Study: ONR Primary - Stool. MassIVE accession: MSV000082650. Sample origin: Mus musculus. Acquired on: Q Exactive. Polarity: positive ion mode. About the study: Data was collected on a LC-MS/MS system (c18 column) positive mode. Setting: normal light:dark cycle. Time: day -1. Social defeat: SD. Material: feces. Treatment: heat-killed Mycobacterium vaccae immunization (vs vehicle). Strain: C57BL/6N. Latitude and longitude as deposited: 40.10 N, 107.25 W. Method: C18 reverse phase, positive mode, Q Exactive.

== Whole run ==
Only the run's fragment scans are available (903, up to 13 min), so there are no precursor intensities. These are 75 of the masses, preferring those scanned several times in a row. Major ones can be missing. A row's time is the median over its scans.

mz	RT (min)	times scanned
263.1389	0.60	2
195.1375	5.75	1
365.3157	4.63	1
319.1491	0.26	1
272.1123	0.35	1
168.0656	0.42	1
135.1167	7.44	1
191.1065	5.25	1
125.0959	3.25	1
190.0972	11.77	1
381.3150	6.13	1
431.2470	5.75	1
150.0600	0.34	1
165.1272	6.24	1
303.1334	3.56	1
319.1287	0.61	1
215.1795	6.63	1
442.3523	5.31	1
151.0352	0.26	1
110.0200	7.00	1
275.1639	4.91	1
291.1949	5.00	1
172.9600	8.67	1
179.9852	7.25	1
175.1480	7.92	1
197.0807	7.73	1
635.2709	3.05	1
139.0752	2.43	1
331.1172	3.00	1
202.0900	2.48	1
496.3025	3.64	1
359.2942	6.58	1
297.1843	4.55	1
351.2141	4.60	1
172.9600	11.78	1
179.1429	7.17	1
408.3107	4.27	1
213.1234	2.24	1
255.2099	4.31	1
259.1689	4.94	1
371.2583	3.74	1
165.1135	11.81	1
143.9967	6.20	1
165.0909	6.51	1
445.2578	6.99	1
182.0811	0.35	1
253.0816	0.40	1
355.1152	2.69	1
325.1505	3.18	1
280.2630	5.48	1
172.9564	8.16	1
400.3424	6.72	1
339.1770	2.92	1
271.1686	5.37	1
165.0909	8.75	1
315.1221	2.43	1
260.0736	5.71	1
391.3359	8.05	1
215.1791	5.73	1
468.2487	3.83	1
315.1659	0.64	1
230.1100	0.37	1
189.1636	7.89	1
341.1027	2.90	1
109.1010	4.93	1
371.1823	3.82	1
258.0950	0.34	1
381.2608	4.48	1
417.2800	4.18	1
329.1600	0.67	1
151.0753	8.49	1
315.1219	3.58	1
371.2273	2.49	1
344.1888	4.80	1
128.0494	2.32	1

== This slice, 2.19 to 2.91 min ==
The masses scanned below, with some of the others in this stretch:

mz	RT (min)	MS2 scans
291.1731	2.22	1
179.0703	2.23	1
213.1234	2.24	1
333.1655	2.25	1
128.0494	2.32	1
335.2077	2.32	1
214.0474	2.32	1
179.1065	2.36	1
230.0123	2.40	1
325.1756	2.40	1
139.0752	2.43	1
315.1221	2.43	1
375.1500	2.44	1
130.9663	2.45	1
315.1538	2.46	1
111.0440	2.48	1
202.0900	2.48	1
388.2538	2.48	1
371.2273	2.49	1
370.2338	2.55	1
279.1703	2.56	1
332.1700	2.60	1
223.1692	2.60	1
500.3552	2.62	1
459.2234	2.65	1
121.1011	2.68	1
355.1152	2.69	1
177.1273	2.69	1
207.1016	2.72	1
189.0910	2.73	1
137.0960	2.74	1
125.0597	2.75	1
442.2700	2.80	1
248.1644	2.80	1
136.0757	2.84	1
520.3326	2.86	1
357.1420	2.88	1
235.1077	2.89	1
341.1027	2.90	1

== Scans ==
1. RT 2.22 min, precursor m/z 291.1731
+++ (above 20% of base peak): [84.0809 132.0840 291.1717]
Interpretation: Likely formula C13H26N2O3S ([M+H]+, ion C13H27N2O3S+). Estimated probability 1.00. Class: Carboxylic acids and derivatives.
Peaks: 84.0809 C5H10N+; 132.0840 C6H14NS+; 291.1717 C13H27N2O3S+ (precursor)

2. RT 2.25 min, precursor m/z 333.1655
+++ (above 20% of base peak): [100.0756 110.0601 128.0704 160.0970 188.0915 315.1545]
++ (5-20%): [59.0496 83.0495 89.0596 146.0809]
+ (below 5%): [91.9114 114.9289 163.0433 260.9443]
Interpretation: Likely formula C14H24N2O7 ([M+H]+, ion C14H25N2O7+). Estimated probability 0.95.
Peaks: 59.0496 C3H7O+; 83.0495 C5H7O+; 89.0596 C4H9O2+; 100.0756 C5H10NO+; 110.0601 C6H8NO+; 128.0704 C6H10NO2+; 146.0809 C6H12NO3+; 160.0970 C7H14NO3+; 188.0915 C8H14NO4+; 315.1545 C14H23N2O6+ (H2O lost)

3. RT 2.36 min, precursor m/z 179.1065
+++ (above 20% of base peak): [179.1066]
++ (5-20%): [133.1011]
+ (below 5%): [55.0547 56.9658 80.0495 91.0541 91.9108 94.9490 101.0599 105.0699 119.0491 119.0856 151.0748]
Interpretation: Likely formula C11H14O2 ([M+H]+, ion C11H15O2+). Estimated probability 0.93.
Peaks: 55.0547 C4H7+; 91.0541 C7H7+ (C4H8O2 lost); 101.0599 C5H9O2+ (C6H6 lost); 105.0699 C8H9+ (C3H6O2 lost); 119.0491 C8H7O+ (C3H8O lost); 119.0856 C9H11+ (C2H4O2 lost); 133.1011 C10H13+ (CH2O2 lost); 151.0748 C9H11O2+ (C2H4 lost); 179.1066 C11H15O2+ (precursor)

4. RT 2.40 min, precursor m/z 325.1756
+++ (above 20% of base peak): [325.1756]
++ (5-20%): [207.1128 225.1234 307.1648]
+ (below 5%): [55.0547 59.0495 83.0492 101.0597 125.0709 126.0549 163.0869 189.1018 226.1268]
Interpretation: Best ion formula, uncertain: C16H25N2O5+. Estimated probability 0.80.
Peaks: 55.0547 C4H7+; 59.0495 C3H7O+; 83.0492 C5H7O+; 101.0597 C5H9O2+; 125.0709 C6H9N2O+; 126.0549 C6H8NO2+; 163.0869 C9H11N2O+; 189.1018 C11H13N2O+; 207.1128 C11H15N2O2+; 225.1234 C11H17N2O3+; 307.1648 C16H23N2O4+ (H2O lost); 325.1756 C16H25N2O5+ (precursor)

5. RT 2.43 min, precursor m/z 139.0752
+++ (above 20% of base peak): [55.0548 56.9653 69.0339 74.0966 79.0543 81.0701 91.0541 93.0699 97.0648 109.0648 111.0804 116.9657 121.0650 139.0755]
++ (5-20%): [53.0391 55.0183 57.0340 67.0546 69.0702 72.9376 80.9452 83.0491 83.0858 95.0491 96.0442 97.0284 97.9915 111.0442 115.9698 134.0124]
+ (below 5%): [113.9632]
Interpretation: Composition C8H11O2+; not identified further. Another ion of the same compound would help confirm this. Estimated probability 0.98.
Peaks: 53.0391 C4H5+ (C4H6O2 lost); 55.0183 C3H3O+ (C5H8O lost); 55.0548 C4H7+ (C4H4O2 lost); 57.0340 C3H5O+ (C5H6O lost); 67.0546 C5H7+ (C3H4O2 lost); 69.0339 C4H5O+ (C4H6O lost); 69.0702 C5H9+ (C3H2O2 lost); 79.0543 C6H7+ (C2H4O2 lost); 81.0701 C6H9+ (C2H2O2 lost); 83.0491 C5H7O+ (C3H4O lost); 83.0858 C6H11+ (C2O2 lost); 91.0541 C7H7+ (CH4O2 lost); 93.0699 C7H9+ (CH2O2 lost); 95.0491 C6H7O+ (C2H4O lost); 97.0284 C5H5O2+ (C3H6 lost); 97.0648 C6H9O+ (C2H2O lost); 109.0648 C7H9O+ (CH2O lost); 111.0442 C6H7O2+ (C2H4 lost); 111.0804 C7H11O+ (CO lost); 121.0650 C8H9O+ (H2O lost); 139.0755 C8H11O2+ (precursor)

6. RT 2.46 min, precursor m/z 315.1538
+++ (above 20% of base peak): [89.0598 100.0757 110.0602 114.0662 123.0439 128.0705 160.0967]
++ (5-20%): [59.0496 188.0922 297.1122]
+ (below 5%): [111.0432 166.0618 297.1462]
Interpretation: Fragments with one fitting formula: 160.0967 C7H14NO3+, 128.0705 C6H10NO2+, 123.0439 C7H7O2+, 114.0662 C4H8N3O+, 110.0602 C6H8NO+, 100.0757 C5H10NO+, 89.0598 C4H9O2+, 59.0496 C3H7O+. Commonly read as 89.0598 (polyethylene glycol unit), though other structures fit.

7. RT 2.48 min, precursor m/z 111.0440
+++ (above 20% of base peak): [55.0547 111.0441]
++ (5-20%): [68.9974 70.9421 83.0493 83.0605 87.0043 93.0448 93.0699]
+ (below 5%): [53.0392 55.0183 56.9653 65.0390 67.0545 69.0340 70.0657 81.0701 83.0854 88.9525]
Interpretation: Composition C6H7O2+; not identified further. Estimated probability 1.00.
Peaks: 53.0392 C4H5+ (C2H2O2 lost); 55.0183 C3H3O+ (C3H4O lost); 55.0547 C4H7+ (C2O2 lost); 65.0390 C5H5+ (CH2O2 lost); 67.0545 C5H7+ (CO2 lost); 68.9974 C3HO2+ (C3H6 lost); 69.0340 C4H5O+ (C2H2O lost); 83.0493 C5H7O+ (CO lost); 111.0441 C6H7O2+ (precursor)

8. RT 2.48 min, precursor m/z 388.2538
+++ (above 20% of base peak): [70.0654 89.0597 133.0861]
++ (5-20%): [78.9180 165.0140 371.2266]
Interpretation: Composition C16H38NO9+; not identified further. Estimated probability 0.99.
Peaks: 89.0597 C4H9O2+; 133.0861 C6H13O3+; 371.2266 C16H35O9+ (NH3 lost)

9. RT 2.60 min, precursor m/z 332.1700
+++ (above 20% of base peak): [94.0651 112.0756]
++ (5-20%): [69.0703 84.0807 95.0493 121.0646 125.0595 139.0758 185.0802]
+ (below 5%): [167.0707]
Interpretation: Best ion formula, uncertain: C15H26NO7+. Estimated probability 0.68.
Peaks: 69.0703 C5H9+; 84.0807 C5H10N+; 94.0651 C6H8N+; 95.0493 C6H7O+; 112.0756 C6H10NO+; 121.0646 C8H9O+; 125.0595 C7H9O2+; 139.0758 C8H11O2+; 167.0707 C9H11O3+; 185.0802 C9H13O4+

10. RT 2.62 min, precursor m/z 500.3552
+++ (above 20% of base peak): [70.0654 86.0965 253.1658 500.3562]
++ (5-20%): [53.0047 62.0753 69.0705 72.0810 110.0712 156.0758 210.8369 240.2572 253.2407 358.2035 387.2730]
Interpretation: Likely formula C23H45N7O5 ([M+H]+, ion C23H46N7O5+). Estimated probability 0.90.
Peaks: 69.0705 C5H9+; 70.0654 C4H8N+; 72.0810 C4H10N+; 86.0965 C5H12N+; 110.0712 C5H8N3+; 253.1658 C12H21N4O2+; 500.3562 C23H46N7O5+ (precursor)

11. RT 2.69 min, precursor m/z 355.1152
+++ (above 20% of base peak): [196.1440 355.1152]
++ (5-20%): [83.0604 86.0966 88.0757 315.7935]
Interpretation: Fragments with one fitting formula: 88.0757 C4H10NO+, 86.0966 C5H12N+, 83.0604 C4H7N2+. Commonly read as 86.0966 (leucine or isoleucine immonium), though other structures fit.

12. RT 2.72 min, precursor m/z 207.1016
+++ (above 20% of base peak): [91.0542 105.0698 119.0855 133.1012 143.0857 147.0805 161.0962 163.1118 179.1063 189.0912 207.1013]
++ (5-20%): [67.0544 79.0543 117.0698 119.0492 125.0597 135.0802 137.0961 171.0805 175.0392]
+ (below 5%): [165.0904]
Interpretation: Composition C12H15O3+; not identified further. Estimated probability 1.00.
Peaks: 67.0544 C5H7+; 79.0543 C6H7+; 91.0542 C7H7+; 105.0698 C8H9+; 117.0698 C9H9+ (C3H6O3 lost); 119.0492 C8H7O+ (C4H8O2 lost); 119.0855 C9H11+ (C3H4O3 lost); 125.0597 C7H9O2+ (C5H6O lost); 133.1012 C10H13+ (C2H2O3 lost); 135.0802 C9H11O+ (C3H4O2 lost); 137.0961 C9H13O+ (C3H2O2 lost); 143.0857 C11H11+ (CH2O2 + H2O lost); 147.0805 C10H11O+ (C2H4O2 lost); 161.0962 C11H13O+ (CH2O2 lost); 163.1118 C11H15O+ (CO2 lost); 165.0904 C10H13O2+ (C2H2O lost); 171.0805 C12H11O+ (2 H2O lost); 179.1063 C11H15O2+ (CO lost); 189.0912 C12H13O2+ (H2O lost); 207.1013 C12H15O3+ (precursor)

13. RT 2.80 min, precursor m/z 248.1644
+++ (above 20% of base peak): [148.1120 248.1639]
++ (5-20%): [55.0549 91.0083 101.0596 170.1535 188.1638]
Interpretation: Composition C15H22NO2+; not identified further. Estimated probability 0.98.
Peaks: 55.0549 C4H7+; 101.0596 C5H9O2+; 148.1120 C10H14N+; 248.1639 C15H22NO2+ (precursor)

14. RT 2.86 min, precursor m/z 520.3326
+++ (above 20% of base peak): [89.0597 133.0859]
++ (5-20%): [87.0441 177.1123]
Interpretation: [M+NH4]+ of undecaethylene glycol (C22H46O12); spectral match. OCCOCCOCCOCCOCCOCCOCCOCCOCCOCCOCCO.
Peaks: 87.0441 C4H7O2+; 89.0597 C4H9O2+; 133.0859 C6H13O3+; 177.1123 C8H17O4+

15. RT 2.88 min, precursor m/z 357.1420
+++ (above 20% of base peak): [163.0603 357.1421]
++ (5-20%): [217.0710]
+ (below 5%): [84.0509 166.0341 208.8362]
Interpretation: Composition C17H22N2NaO5+; not identified further. Another ion of the same compound would help confirm this. Estimated probability 0.92.
Peaks: 163.0603 C6H11O5+; 217.0710 C10H12NNaO3+•; 357.1421 C17H22N2NaO5+ (precursor)

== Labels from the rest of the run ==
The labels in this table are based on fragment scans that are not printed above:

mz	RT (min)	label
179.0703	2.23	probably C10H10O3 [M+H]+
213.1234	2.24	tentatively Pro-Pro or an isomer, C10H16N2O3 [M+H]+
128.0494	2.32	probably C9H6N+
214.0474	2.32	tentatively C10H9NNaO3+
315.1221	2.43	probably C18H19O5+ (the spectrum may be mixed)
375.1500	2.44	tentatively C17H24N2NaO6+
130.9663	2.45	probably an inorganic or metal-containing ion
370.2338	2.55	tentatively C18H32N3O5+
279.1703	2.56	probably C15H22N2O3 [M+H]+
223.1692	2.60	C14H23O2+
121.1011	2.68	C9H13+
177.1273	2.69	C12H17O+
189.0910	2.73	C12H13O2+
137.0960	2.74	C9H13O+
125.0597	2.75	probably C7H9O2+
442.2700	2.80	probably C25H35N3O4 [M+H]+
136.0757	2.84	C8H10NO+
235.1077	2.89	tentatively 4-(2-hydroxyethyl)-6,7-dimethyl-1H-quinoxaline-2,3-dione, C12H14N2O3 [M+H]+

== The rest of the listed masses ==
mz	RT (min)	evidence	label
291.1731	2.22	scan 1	probably C13H26N2O3S [M+H]+
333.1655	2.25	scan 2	probably C14H24N2O7 [M+H]+
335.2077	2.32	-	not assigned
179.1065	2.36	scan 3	probably C11H14O2 [M+H]+
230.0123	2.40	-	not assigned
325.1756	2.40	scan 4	tentatively C16H25N2O5+
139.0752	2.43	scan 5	probably C8H11O2+
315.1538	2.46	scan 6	not assigned
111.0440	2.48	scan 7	C6H7O2+
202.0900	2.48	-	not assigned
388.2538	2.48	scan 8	C16H38NO9+
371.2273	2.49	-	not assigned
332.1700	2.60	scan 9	tentatively C15H26NO7+
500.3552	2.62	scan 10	probably C23H45N7O5 [M+H]+
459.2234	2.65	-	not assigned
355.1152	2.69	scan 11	not assigned
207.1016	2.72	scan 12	C12H15O3+
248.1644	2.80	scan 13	C15H22NO2+
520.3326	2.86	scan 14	putatively undecaethylene glycol, C22H46O12 [M+NH4]+, usually a lab contaminant
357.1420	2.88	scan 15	probably C17H22N2NaO5+
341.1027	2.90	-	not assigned